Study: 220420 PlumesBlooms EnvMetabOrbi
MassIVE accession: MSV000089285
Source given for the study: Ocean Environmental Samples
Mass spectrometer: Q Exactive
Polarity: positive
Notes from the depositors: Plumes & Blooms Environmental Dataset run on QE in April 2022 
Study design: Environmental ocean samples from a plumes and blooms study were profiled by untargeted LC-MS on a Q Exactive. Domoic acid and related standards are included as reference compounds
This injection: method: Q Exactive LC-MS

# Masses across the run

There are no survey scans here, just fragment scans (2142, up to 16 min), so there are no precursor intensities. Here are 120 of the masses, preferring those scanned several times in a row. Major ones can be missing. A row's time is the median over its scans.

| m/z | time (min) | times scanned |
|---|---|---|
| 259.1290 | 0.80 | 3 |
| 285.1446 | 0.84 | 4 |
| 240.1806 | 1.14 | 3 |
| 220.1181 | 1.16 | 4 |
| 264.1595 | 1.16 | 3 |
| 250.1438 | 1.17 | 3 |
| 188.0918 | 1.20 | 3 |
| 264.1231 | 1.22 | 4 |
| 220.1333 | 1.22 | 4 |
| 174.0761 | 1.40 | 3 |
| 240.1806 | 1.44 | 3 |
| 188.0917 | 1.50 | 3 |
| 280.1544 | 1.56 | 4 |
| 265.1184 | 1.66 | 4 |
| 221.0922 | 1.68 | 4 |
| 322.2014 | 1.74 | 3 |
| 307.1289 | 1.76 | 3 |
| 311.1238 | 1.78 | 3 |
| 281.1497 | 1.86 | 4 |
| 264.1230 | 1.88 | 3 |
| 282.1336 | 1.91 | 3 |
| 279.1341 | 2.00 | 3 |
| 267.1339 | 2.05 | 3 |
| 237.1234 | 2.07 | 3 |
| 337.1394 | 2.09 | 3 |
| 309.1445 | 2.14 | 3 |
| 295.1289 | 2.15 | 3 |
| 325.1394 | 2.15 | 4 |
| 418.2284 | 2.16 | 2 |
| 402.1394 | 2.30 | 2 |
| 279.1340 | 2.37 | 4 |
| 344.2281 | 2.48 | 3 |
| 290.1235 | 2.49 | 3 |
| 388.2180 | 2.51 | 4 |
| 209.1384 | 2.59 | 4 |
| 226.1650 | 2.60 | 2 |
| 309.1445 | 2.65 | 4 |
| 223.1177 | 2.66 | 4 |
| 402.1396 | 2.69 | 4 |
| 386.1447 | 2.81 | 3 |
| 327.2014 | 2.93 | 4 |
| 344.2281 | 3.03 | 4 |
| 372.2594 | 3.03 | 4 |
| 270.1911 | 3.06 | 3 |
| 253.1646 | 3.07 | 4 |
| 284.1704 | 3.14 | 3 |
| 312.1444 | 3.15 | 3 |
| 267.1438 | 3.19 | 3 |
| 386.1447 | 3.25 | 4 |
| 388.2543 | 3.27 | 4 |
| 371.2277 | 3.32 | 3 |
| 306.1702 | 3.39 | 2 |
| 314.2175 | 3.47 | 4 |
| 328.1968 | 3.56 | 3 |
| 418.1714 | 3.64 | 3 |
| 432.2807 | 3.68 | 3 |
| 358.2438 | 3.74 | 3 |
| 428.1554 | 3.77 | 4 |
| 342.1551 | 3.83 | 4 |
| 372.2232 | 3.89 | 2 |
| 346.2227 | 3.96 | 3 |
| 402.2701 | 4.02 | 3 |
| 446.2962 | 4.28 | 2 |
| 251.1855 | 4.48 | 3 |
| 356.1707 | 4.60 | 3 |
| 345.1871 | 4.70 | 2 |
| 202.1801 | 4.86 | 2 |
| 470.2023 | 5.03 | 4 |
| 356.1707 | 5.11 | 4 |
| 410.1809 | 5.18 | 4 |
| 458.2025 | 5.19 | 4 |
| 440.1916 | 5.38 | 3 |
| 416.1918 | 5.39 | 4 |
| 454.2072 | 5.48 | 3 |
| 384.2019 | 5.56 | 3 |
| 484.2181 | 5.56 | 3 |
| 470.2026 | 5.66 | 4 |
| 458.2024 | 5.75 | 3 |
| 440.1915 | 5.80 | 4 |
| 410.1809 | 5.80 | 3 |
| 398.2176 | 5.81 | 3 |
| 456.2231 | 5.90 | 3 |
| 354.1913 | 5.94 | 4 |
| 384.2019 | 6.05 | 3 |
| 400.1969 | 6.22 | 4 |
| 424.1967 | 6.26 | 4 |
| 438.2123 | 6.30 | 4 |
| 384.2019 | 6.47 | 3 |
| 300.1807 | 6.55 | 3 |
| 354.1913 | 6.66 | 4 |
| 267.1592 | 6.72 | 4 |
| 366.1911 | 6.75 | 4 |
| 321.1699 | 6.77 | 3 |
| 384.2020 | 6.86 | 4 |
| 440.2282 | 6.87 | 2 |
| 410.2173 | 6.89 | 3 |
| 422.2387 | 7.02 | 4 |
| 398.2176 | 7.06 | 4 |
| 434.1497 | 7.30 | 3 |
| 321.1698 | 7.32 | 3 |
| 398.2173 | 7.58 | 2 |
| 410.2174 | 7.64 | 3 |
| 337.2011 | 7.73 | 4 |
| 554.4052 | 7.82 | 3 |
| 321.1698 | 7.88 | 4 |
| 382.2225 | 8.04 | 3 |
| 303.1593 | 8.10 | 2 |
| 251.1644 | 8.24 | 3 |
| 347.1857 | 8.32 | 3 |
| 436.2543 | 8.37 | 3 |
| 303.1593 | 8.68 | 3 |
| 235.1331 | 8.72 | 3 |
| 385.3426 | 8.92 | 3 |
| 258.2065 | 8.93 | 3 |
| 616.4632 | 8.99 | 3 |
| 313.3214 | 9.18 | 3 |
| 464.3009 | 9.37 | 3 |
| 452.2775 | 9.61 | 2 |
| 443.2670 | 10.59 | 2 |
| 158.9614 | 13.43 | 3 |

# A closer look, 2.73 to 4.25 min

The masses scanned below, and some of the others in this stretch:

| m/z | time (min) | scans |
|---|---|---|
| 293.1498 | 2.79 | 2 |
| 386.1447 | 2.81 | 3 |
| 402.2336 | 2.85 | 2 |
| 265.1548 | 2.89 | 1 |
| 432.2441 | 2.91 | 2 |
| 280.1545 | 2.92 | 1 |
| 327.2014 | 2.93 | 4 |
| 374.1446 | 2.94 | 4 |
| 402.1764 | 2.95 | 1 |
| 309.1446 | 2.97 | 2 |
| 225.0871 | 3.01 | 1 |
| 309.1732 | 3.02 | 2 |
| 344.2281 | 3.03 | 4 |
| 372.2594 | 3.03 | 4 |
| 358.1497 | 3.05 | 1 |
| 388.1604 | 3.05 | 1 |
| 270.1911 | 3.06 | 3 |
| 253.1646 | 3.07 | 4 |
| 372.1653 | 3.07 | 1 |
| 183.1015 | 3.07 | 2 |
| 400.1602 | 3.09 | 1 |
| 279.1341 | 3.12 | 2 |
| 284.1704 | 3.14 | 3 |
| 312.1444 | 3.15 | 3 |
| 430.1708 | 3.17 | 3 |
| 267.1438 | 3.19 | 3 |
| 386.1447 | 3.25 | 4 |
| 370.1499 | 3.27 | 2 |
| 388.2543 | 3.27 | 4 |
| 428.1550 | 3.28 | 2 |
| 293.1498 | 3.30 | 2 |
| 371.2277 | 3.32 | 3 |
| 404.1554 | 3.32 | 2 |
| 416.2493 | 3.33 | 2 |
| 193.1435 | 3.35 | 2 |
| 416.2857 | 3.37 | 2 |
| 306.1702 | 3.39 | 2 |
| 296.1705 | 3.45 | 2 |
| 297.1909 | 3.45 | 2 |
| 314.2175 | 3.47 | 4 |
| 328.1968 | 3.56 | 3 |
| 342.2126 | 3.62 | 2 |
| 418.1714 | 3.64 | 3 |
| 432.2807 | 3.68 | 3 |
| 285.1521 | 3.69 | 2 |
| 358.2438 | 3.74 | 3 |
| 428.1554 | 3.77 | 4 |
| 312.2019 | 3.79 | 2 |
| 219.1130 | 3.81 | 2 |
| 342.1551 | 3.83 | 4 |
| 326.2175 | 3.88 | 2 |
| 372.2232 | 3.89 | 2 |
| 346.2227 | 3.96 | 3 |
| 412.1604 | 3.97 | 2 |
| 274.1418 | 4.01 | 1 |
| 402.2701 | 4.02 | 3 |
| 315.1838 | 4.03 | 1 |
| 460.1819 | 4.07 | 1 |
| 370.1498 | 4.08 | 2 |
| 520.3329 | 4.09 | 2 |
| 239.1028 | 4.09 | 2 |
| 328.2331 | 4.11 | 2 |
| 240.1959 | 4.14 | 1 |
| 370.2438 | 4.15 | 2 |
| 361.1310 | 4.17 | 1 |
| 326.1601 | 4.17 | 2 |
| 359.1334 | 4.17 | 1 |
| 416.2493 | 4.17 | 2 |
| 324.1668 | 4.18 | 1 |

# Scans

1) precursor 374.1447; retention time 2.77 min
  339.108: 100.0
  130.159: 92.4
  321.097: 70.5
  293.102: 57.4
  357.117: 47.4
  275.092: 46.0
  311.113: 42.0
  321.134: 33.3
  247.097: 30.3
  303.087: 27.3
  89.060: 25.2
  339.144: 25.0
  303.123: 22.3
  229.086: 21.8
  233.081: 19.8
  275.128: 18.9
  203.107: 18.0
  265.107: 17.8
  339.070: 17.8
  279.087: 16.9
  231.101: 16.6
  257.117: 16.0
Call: The ion is C16H24NO9+. Estimated probability 1.00.
Assigned peaks:
89.060: C4H9O2+
203.107: C13H15O2+ loss of C3H9NO7
229.086: C14H13O3+
231.101: C14H15O3+
233.081: C13H13O4+
247.097: C14H15O4+
265.107: C14H17O5+ loss of C2H7NO4
275.092: C15H15O5+
279.087: C14H15O6+
293.102: C15H17O6+
303.087: C16H15O6+
311.113: C15H19O7+ loss of CH5NO2
321.097: C16H17O7+ loss of 2 H2O + NH3
339.108: C16H19O8+ loss of H2O + NH3

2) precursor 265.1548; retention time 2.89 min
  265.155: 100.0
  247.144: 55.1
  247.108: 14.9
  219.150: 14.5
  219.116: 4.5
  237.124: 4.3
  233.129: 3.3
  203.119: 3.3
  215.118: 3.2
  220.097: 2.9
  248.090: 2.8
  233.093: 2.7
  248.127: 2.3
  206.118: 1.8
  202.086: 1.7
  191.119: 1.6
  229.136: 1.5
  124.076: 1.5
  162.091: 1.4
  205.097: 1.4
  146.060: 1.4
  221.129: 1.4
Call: The ion is C14H21N2O3+. Estimated probability 1.00.
Assigned peaks:
203.119: C12H15N2O+ loss of C2H6O2
215.118: C13H15N2O+
219.150: C13H19N2O+ loss of CH2O2
220.097: C12H14NO3+ loss of C2H7N
233.129: C13H17N2O2+ loss of CH4O
237.124: C12H17N2O3+ loss of C2H4
247.144: C14H19N2O2+ loss of H2O
265.155: C14H21N2O3+ (precursor)

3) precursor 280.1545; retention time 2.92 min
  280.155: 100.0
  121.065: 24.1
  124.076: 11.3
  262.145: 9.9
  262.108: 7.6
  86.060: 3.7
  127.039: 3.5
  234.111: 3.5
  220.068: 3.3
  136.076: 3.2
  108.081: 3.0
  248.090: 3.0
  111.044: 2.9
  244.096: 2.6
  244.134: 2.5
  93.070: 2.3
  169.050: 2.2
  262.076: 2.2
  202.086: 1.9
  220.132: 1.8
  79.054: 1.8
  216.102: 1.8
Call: The ion is C15H22NO4+. Estimated probability 1.00.
Assigned peaks:
79.054: C6H7+
86.060: C4H8NO+ loss of C11H14O3
93.070: C7H9+ loss of C8H13NO4
108.081: C7H10N+ loss of C8H12O4
111.044: C6H7O2+ loss of C9H15NO2
121.065: C8H9O+ loss of C7H13NO3
124.076: C7H10NO+ loss of C8H12O3
127.039: C6H7O3+ loss of C9H15NO
136.076: C8H10NO+ loss of C7H12O3
169.050: C8H9O4+ loss of C7H13N
202.086: C12H12NO2+
216.102: C13H14NO2+
244.134: C15H18NO2+ loss of 2 H2O
262.145: C15H20NO3+ loss of H2O
280.155: C15H22NO4+ (precursor)

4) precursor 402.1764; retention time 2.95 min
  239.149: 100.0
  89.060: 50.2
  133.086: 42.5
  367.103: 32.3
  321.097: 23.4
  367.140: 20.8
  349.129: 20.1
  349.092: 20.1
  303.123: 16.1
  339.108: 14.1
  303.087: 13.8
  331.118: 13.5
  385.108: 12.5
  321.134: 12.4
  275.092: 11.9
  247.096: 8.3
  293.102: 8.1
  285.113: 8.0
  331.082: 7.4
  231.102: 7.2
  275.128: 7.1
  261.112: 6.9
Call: C18H28NO9+; most likely C18H24O9 as [M+NH4]+. No structure assigned. Estimated probability 0.98.
Assigned peaks:
89.060: C4H9O2+
133.086: C6H13O3+
239.149: C10H23O6+ loss of C8H5NO3
261.112: C15H17O4+
275.092: C15H15O5+
275.128: C16H19O4+
285.113: C17H17O4+
293.102: C15H17O6+
303.087: C16H15O6+
303.123: C17H19O5+
321.097: C16H17O7+
321.134: C17H21O6+
331.118: C18H19O6+
339.108: C16H19O8+
349.129: C18H21O7+ loss of 2 H2O + NH3
367.140: C18H23O8+ loss of H2O + NH3

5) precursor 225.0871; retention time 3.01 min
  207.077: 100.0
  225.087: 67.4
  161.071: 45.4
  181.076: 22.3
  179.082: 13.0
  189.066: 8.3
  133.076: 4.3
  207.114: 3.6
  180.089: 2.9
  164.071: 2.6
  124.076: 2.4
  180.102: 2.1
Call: C10H13N2O4+; most likely C10H12N2O4 as [M+H]+. No structure assigned. Estimated probability 0.92.
Assigned peaks:
133.076: C8H9N2+ loss of C2H4O4
161.071: C9H9N2O+ loss of CH2O2 + H2O
179.082: C9H11N2O2+ loss of CH2O2
189.066: C10H9N2O2+ loss of 2 H2O
207.077: C10H11N2O3+ loss of H2O
225.087: C10H13N2O4+ (precursor)

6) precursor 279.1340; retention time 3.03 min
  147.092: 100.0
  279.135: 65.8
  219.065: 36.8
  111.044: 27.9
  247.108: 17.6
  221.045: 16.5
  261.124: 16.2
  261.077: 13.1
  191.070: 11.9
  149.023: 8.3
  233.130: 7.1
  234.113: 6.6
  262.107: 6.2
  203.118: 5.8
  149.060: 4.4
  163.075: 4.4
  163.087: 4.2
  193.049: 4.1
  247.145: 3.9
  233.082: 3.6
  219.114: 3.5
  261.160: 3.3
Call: The ion is C14H19N2O4+. Estimated probability 0.99.
Assigned peaks:
111.044: C6H7O2+ loss of C8H12N2O2
147.092: C9H11N2+ loss of C5H8O4
149.023: C8H5O3+ loss of C6H14N2O
149.060: C9H9O2+ loss of C5H10N2O2
163.075: C10H11O2+ loss of C4H8N2O2
163.087: C9H11N2O+ loss of C5H8O3
191.070: C11H11O3+ loss of C3H8N2O
193.049: C10H9O4+ loss of C4H10N2
203.118: C12H15N2O+ loss of C2H4O3
219.065: C12H11O4+ loss of C2H8N2
233.130: C13H17N2O2+ loss of CH2O2
234.113: C13H16NO3+ loss of CH3NO
247.108: C13H15N2O3+ loss of CH4O
261.124: C14H17N2O3+ loss of H2O
262.107: C14H16NO4+ loss of NH3
279.135: C14H19N2O4+ (precursor)

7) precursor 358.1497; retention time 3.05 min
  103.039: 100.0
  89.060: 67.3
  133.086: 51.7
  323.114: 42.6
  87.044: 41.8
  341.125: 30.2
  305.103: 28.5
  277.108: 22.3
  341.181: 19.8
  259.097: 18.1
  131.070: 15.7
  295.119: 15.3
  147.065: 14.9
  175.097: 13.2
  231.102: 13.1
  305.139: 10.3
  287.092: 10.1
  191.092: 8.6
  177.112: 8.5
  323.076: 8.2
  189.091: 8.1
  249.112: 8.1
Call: The ion is C16H24NO8+. Estimated probability 1.00.
Assigned peaks:
87.044: C4H7O2+
89.060: C4H9O2+
103.039: C4H7O3+
131.070: C6H11O3+
133.086: C6H13O3+
147.065: C6H11O4+
175.097: C8H15O4+ loss of C8H9NO4
177.112: C8H17O4+ loss of C8H7NO4
189.091: C12H13O2+ loss of C4H11NO6
191.092: C8H15O5+ loss of C8H9NO3
231.102: C14H15O3+
249.112: C14H17O4+ loss of C2H7NO4
259.097: C15H15O4+
277.108: C15H17O5+
287.092: C16H15O5+
305.103: C16H17O6+ loss of 2 H2O + NH3
323.114: C16H19O7+ loss of H2O + NH3

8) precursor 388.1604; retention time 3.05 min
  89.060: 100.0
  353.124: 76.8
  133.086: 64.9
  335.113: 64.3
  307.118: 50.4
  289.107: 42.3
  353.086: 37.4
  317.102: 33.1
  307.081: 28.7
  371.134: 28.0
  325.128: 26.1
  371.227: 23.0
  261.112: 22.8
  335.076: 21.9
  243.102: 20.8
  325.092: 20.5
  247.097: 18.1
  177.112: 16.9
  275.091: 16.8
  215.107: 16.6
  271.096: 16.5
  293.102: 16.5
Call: C17H26NO9+; most likely C17H22O9 as [M+NH4]+. No structure assigned. Estimated probability 0.99.
Assigned peaks:
89.060: C4H9O2+
133.086: C6H13O3+
177.112: C8H17O4+
215.107: C14H15O2+
243.102: C15H15O3+
247.097: C14H15O4+
261.112: C15H17O4+
271.096: C16H15O4+
275.091: C15H15O5+
289.107: C16H17O5+
293.102: C15H17O6+
307.081: C15H15O7+
307.118: C16H19O6+
317.102: C17H17O6+
325.092: C15H17O8+
325.128: C16H21O7+ loss of CH5NO2
335.113: C17H19O7+ loss of 2 H2O + NH3
353.124: C17H21O8+ loss of H2O + NH3
371.134: C17H23O9+ loss of NH3

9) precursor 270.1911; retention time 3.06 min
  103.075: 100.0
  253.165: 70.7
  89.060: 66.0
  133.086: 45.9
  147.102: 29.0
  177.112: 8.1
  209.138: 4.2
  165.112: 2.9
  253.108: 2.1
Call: C11H24O6, seen as [M+NH4]+; assigned to 2,5,8,11,14-Pentaoxahexadecan-16-ol, COCCOCCOCCOCCOCCO. Estimated probability 0.95. Likely class: Organooxygen compounds.
Possible structures for C11H24O6 [M+NH4]+ (probability):
2,5,8,11,14-Pentaoxahexadecan-16-ol, COCCOCCOCCOCCOCCO 0.95
none of these 0.05
Assigned peaks:
89.060: C4H9O2+
103.075: C5H11O2+
133.086: C6H13O3+
147.102: C7H15O3+
177.112: C8H17O4+
209.138: C9H21O5+ loss of C2H7NO
253.165: C11H25O6+ loss of NH3

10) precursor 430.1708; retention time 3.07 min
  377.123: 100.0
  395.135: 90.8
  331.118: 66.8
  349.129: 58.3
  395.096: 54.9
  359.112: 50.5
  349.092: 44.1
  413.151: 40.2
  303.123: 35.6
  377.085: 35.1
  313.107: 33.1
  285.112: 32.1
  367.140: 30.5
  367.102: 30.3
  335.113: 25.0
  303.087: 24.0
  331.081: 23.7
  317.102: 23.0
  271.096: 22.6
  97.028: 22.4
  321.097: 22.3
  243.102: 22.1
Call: C19H28NO10+; most likely C19H24O10 as [M+NH4]+. No structure assigned. Estimated probability 0.98.
Assigned peaks:
97.028: C5H5O2+
271.096: C16H15O4+
285.112: C17H17O4+
303.087: C16H15O6+
303.123: C17H19O5+
313.107: C18H17O5+
317.102: C17H17O6+
321.097: C16H17O7+
331.081: C17H15O7+
331.118: C18H19O6+
335.113: C17H19O7+
349.092: C17H17O8+
349.129: C18H21O7+
359.112: C19H19O7+
367.102: C17H19O9+
367.140: C18H23O8+ loss of CH5NO2
377.123: C19H21O8+ loss of 2 H2O + NH3
395.135: C19H23O9+ loss of H2O + NH3

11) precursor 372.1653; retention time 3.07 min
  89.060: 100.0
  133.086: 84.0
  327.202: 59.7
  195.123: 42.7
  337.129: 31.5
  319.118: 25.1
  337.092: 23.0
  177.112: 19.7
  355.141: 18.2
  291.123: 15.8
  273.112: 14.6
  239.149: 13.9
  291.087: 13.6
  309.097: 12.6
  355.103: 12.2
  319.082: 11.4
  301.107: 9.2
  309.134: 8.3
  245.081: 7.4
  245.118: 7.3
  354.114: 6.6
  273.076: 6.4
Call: C17H26NO8+; most likely C17H22O8 as [M+NH4]+. No structure assigned. Estimated probability 0.99.
Assigned peaks:
89.060: C4H9O2+
133.086: C6H13O3+
177.112: C8H17O4+ loss of C9H9NO4
195.123: C8H19O5+ loss of C9H7NO3
245.081: C14H13O4+
245.118: C15H17O3+
273.076: C15H13O5+
273.112: C16H17O4+
291.087: C15H15O6+
291.123: C16H19O5+
301.107: C17H17O5+
309.097: C15H17O7+
309.134: C16H21O6+ loss of CH5NO2
319.118: C17H19O6+ loss of 2 H2O + NH3
337.129: C17H21O7+ loss of H2O + NH3

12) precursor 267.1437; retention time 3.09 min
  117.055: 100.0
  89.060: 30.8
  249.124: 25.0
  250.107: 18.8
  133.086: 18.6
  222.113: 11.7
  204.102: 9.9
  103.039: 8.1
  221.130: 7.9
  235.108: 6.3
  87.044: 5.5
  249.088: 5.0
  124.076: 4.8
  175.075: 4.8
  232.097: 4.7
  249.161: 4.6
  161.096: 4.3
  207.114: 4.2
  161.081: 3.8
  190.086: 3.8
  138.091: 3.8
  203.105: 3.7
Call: C11H23O7+; most likely C11H22O7 as [M+H]+. No structure assigned. Estimated probability 0.99. Likely class: Carboxylic acids and derivatives.
Assigned peaks:
87.044: C4H7O2+ loss of C7H16O5
89.060: C4H9O2+ loss of C7H14O5
103.039: C4H7O3+ loss of C7H16O4
117.055: C5H9O3+ loss of C6H14O4
133.086: C6H13O3+ loss of C5H10O4

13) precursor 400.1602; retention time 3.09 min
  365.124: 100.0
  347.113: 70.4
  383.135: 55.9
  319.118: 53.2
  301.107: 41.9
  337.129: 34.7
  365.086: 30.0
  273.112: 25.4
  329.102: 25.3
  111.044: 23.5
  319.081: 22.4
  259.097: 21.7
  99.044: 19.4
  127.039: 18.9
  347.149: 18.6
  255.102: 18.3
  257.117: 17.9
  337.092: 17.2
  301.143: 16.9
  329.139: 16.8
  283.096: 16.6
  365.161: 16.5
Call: The ion is C18H26NO9+. Estimated probability 1.00.
Assigned peaks:
99.044: C5H7O2+
111.044: C6H7O2+
127.039: C6H7O3+
255.102: C16H15O3+
257.117: C16H17O3+
259.097: C15H15O4+
273.112: C16H17O4+
283.096: C17H15O4+
301.107: C17H17O5+
319.081: C16H15O7+
319.118: C17H19O6+
329.102: C18H17O6+
337.092: C16H17O8+
337.129: C17H21O7+ loss of CH5NO2
347.113: C18H19O7+ loss of 2 H2O + NH3
365.124: C18H21O8+ loss of H2O + NH3
383.135: C18H23O9+ loss of NH3

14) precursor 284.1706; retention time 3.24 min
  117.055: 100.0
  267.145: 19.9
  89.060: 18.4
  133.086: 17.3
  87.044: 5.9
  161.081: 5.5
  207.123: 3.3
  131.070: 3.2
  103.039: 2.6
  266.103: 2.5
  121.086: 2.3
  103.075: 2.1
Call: Elutes with scan 12, and together they fit one molecule, C11H22O7, as [M+H]+ there and [M+NH4]+ here. Tentatively COC(=O)COCCOCCOCCOCCO (C11H22O7, [M+NH4]+). Estimated probability 0.69.
Possible structures for C11H22O7 [M+NH4]+ (probability):
COC(=O)COCCOCCOCCOCCO 0.69
none of these 0.31
Assigned peaks:
87.044: C4H7O2+
89.060: C4H9O2+ loss of C7H17NO5
117.055: C5H9O3+
133.086: C6H13O3+ loss of C5H13NO4
267.145: C11H23O7+ loss of NH3

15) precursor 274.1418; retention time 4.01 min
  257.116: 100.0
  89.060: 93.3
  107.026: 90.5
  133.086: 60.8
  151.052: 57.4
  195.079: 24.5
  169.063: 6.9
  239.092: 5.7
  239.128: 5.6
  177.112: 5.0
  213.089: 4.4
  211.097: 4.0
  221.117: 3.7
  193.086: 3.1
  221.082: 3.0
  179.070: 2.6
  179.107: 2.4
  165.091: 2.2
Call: Likely 2-[2-[2-[2-(2-chloroethoxy)ethoxy]ethoxy]ethoxy]ethanol, OCCOCCOCCOCCOCCCl (C10H21ClO5, [M+NH4]+). Estimated probability 0.72. Likely class: Organooxygen compounds.
Possible structures for C10H21ClO5 [M+NH4]+ (probability):
2-[2-[2-[2-(2-chloroethoxy)ethoxy]ethoxy]ethoxy]ethanol, OCCOCCOCCOCCOCCCl 0.72
none of these 0.28
Assigned peaks:
89.060: C4H9O2+
107.026: C4H8ClO+
133.086: C6H13O3+
169.063: C6H14ClO3+ loss of C4H11NO2
177.112: C8H17O4+
195.079: C8H16ClO3+
213.089: C8H18ClO4+ loss of C2H7NO
257.116: C10H22ClO5+ loss of NH3

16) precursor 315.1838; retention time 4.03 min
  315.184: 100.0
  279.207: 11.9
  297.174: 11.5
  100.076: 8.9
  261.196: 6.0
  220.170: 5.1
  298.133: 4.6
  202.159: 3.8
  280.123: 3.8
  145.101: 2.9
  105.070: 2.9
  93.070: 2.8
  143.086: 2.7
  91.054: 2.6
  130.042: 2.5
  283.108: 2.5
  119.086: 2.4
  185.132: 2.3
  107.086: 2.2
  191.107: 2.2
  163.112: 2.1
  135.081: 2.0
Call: Losses from the precursor: H2O to 297.174, HCl to 279.207. Small ions: 163.112 C11H15O+, 145.101 C11H13+, 143.086 C11H11+, 135.081 C9H11O+, 119.086 C9H11+, 107.086 C8H11+, 105.070 C8H9+, 100.076 C5H10NO+, 93.070 C7H9+, 91.054 C7H7+. Possible markers: 91.054 (benzyl or tropylium).

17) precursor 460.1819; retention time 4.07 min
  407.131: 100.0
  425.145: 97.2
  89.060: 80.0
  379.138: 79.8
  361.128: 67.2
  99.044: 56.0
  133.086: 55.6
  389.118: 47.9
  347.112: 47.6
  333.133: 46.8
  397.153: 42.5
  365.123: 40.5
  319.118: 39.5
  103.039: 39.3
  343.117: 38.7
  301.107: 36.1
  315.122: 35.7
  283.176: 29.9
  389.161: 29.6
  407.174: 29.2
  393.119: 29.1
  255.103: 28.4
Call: C20H30NO11+; most likely C20H26O11 as [M+NH4]+. No structure assigned. Estimated probability 0.95.
Assigned peaks:
89.060: C4H9O2+
99.044: C5H7O2+
103.039: C4H7O3+
133.086: C6H13O3+
301.107: C17H17O5+
315.122: C18H19O5+
319.118: C17H19O6+
333.133: C18H21O6+
343.117: C19H19O6+
347.112: C18H19O7+
361.128: C19H21O7+
365.123: C18H21O8+
379.138: C19H23O8+
393.119: C19H21O9+
425.145: C20H25O10+ loss of H2O + NH3

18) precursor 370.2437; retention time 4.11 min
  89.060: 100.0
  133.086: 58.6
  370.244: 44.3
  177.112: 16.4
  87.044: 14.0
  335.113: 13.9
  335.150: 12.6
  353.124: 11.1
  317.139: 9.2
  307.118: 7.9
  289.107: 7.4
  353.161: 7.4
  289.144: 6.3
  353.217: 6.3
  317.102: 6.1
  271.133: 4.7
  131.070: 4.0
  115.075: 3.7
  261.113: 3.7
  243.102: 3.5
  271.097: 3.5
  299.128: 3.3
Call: Tentative composition C16H36NO8+. This ion alone may not settle the call. Estimated probability 0.88.
Assigned peaks:
87.044: C4H7O2+
89.060: C4H9O2+
133.086: C6H13O3+
177.112: C8H17O4+ loss of C8H19NO4
353.217: C16H33O8+ loss of NH3
370.244: C16H36NO8+ (precursor)

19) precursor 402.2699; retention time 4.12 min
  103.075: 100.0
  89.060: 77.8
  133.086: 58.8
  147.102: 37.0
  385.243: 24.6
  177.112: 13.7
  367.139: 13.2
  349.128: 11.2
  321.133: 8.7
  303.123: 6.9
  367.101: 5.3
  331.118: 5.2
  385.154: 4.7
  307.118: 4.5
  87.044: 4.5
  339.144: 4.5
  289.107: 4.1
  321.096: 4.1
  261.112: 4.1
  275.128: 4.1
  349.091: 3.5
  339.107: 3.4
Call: [M+NH4]+ of C17H36O9; a weak lead is COCCOCCOCCOCCOCCOCCOCCOCCO or something close to it. Estimated probability 0.52.
Possible structures for C17H36O9 [M+NH4]+ (probability):
COCCOCCOCCOCCOCCOCCOCCOCCO 0.35
none of these 0.65
Assigned peaks:
87.044: C4H7O2+
89.060: C4H9O2+
103.075: C5H11O2+
133.086: C6H13O3+
147.102: C7H15O3+
177.112: C8H17O4+
385.243: C17H37O9+ loss of NH3

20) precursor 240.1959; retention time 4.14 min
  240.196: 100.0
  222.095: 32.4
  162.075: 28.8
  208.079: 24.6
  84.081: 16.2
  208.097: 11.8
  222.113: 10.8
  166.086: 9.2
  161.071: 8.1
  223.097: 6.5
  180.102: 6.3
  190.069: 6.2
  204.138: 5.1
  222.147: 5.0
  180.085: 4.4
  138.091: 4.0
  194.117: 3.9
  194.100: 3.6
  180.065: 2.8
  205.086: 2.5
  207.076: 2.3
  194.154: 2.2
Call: Tentative composition C14H26NO2+. The call may need more than this one scan.

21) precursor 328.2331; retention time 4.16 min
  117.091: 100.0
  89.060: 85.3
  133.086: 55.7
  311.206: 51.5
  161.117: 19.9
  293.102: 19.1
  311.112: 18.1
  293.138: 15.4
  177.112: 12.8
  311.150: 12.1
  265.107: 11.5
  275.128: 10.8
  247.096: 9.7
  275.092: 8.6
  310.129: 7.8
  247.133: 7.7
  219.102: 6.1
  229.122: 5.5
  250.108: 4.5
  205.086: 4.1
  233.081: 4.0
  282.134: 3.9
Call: C14H34NO7+; most likely C14H30O7 as [M+NH4]+. No structure assigned. A better scan would help confirm this. Estimated probability 0.92.
Possible structures for C14H30O7 [M+NH4]+ (probability):
COCCOCCOCCOCCOCCOCCOC 0.29
COCCOCCOCCOCCCOCCOCCO 0.05
OCCOCCOCCCOCCCOCCOCCO 0.05
none of these 0.61
Assigned peaks:
89.060: C4H9O2+
117.091: C6H13O2+
133.086: C6H13O3+
161.117: C8H17O3+
177.112: C8H17O4+
311.206: C14H31O7+ loss of NH3

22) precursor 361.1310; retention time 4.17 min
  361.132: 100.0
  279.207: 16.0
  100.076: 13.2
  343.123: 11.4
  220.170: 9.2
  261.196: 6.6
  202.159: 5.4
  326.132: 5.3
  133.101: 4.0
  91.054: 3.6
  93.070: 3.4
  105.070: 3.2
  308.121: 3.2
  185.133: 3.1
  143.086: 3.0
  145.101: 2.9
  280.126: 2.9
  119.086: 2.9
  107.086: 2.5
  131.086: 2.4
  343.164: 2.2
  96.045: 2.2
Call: Small ions: 145.101 C11H13+, 143.086 C11H11+, 133.101 C10H13+, 131.086 C10H11+, 119.086 C9H11+, 107.086 C8H11+, 105.070 C8H9+, 100.076 C5H10NO+, 96.045 C5H6NO+, 93.070 C7H9+, 91.054 C7H7+. Possible markers: 91.054 (benzyl or tropylium).

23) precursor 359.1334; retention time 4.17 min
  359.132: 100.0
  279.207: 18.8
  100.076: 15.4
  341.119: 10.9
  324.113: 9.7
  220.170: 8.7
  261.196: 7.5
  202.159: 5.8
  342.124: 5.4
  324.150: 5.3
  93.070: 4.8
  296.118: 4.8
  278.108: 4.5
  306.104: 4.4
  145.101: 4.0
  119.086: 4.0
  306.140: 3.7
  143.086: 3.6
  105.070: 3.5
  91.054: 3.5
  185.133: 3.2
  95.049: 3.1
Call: Small ions: 145.101 C11H13+, 143.086 C11H11+, 119.086 C9H11+, 105.070 C8H9+, 100.076 C5H10NO+, 95.049 C6H7O+, 93.070 C7H9+, 91.054 C7H7+. Possible markers: 91.054 (benzyl or tropylium).

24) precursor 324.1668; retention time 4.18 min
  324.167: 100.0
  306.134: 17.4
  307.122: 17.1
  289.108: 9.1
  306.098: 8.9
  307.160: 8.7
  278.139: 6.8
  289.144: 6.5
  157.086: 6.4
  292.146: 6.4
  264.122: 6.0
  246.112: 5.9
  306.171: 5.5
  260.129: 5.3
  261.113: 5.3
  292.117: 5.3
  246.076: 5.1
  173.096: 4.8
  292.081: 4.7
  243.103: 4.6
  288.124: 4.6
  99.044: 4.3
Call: Probably not a sample metabolite as such: calcium adduct ion, CaC16H30NOS+. Estimated probability 0.54.

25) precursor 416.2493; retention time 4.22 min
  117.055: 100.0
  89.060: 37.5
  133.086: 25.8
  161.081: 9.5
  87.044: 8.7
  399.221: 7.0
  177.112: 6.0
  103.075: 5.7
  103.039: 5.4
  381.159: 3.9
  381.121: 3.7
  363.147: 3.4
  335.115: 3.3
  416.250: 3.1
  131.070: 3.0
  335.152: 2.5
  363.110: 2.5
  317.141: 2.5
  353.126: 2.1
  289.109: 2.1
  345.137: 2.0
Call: [M+NH4]+ of C17H34O10; a weak lead is COC(=O)COCCOCCOCCOCCOCCOCCOCCO or something close to it. Estimated probability 0.52.
Possible structures for C17H34O10 [M+NH4]+ (probability):
COC(=O)COCCOCCOCCOCCOCCOCCOCCO 0.38
none of these 0.62
Assigned peaks:
87.044: C4H7O2+
89.060: C4H9O2+
103.039: C4H7O3+
103.075: C5H11O2+
117.055: C5H9O3+
133.086: C6H13O3+
161.081: C7H13O4+
177.112: C8H17O4+
416.250: C17H38NO10+ (precursor)

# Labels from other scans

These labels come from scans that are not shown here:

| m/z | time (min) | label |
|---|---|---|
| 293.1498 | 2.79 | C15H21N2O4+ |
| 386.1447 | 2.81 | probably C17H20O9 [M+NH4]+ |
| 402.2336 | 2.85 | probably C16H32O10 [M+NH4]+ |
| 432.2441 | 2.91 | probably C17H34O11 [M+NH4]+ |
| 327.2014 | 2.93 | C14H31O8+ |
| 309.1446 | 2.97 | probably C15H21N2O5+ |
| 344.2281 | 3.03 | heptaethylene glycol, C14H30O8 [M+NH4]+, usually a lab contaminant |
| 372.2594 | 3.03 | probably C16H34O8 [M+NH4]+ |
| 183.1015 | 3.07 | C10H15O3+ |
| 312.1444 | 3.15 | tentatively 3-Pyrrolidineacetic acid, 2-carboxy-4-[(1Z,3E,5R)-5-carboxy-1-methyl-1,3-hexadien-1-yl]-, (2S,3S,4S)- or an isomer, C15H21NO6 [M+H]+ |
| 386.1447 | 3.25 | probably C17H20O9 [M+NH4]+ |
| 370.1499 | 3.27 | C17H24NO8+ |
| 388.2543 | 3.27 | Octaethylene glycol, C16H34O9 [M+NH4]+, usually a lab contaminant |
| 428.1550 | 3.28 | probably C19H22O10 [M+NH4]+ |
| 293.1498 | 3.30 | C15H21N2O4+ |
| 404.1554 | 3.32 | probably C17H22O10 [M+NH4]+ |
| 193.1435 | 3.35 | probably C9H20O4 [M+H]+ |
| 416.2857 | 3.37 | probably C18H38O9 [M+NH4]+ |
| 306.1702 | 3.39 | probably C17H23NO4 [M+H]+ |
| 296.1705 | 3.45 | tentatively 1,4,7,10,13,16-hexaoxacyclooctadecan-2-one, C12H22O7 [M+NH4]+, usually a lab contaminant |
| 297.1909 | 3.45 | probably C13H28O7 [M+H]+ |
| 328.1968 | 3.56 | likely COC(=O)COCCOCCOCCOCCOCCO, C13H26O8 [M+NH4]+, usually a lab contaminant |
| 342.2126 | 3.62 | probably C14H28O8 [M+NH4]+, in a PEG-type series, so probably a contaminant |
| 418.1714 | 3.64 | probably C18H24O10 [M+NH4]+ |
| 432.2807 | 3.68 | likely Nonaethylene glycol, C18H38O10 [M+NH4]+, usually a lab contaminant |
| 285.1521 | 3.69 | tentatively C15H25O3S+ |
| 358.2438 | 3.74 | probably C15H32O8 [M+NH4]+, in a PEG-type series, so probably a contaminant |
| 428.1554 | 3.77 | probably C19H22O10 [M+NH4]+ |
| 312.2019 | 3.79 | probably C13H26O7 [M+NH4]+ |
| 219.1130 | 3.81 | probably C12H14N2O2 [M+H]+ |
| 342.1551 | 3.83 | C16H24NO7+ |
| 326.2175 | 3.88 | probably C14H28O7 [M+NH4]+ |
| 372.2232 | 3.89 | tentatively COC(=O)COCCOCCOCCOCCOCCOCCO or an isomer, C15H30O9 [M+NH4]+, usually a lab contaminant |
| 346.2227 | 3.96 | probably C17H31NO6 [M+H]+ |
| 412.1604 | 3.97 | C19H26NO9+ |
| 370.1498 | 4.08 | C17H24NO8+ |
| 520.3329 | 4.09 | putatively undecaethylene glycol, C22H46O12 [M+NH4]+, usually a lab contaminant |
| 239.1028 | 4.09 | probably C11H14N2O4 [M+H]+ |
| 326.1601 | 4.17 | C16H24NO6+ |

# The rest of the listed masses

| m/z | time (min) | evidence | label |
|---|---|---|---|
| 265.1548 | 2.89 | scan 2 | C14H21N2O3+ |
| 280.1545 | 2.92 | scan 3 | C15H22NO4+ |
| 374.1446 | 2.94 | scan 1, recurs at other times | C16H24NO9+ (perhaps background, or a peak's tail) |
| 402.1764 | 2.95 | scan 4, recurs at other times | probably C18H24O9 [M+NH4]+ (perhaps background, or a peak's tail) |
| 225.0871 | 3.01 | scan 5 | probably C10H12N2O4 [M+H]+ |
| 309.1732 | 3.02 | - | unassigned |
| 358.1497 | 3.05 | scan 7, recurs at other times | C16H24NO8+ (perhaps background, or a peak's tail) |
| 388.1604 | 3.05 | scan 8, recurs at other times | probably C17H22O9 [M+NH4]+ (perhaps background, or a peak's tail) |
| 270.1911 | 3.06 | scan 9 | 2,5,8,11,14-Pentaoxahexadecan-16-ol, C11H24O6 [M+NH4]+, usually a lab contaminant |
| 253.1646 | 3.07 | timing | probably [M+H]+ of the molecule that gives 270.1911 (2,5,8,11,14-Pentaoxahexadecan-16-ol), usually a lab contaminant |
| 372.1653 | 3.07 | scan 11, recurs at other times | probably C17H22O8 [M+NH4]+ (perhaps background, or a peak's tail) |
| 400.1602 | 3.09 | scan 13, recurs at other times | C18H26NO9+ (perhaps background, or a peak's tail) |
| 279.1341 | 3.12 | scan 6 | C14H19N2O4+ |
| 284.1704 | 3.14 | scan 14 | tentatively COC(=O)COCCOCCOCCOCCO, C11H22O7 [M+NH4]+, usually a lab contaminant |
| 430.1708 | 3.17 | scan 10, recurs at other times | probably C19H24O10 [M+NH4]+ (perhaps background, or a peak's tail) |
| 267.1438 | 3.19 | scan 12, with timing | probably [M+H]+ of the molecule that gives 284.1704 (tentatively COC(=O)COCCOCCOCCOCCO), usually a lab contaminant |
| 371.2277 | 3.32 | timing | probably [M+H]+ of the molecule that gives 388.2543 (Octaethylene glycol), usually a lab contaminant |
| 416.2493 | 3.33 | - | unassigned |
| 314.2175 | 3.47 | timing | probably [M+NH4]+ of the molecule that gives 297.1909 (C13H28O7) |
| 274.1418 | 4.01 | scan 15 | likely 2-[2-[2-[2-(2-chloroethoxy)ethoxy]ethoxy]ethoxy]ethanol, C10H21ClO5 [M+NH4]+, usually a lab contaminant |
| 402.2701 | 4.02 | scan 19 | tentatively COCCOCCOCCOCCOCCOCCOCCOCCO or an isomer, C17H36O9 [M+NH4]+, usually a lab contaminant |
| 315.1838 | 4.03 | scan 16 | unassigned |
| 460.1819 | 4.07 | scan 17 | probably C20H26O11 [M+NH4]+ |
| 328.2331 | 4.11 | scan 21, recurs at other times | probably C14H30O7 [M+NH4]+ (perhaps background, or a peak's tail) |
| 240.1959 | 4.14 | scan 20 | tentatively C14H26NO2+ |
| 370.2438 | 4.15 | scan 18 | tentatively C16H36NO8+ |
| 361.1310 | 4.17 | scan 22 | unassigned |
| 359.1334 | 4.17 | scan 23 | unassigned |
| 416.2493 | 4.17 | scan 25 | tentatively COC(=O)COCCOCCOCCOCCOCCOCCOCCO or an isomer, C17H34O10 [M+NH4]+, usually a lab contaminant |
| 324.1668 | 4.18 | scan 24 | probably a calcium adduct ion |

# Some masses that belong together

- At 3.06 min, 2 masses probably come from one molecule, 2,5,8,11,14-Pentaoxahexadecan-16-ol (C11H24O6), usually a lab contaminant: 270.1911 [M+NH4]+ and 253.1646 [M+H]+.
- At 3.14 min, 2 masses probably come from one molecule, tentatively COC(=O)COCCOCCOCCOCCO (C11H22O7), usually a lab contaminant: 284.1704 [M+NH4]+ and 267.1438 [M+H]+.
- At 3.27 min, 2 masses probably come from one molecule, Octaethylene glycol (C16H34O9), usually a lab contaminant: 388.2543 [M+NH4]+ and 371.2277 [M+H]+.
- At 3.45 min, 2 masses probably come from one molecule, C13H28O7: 297.1909 [M+H]+ and 314.2175 [M+NH4]+.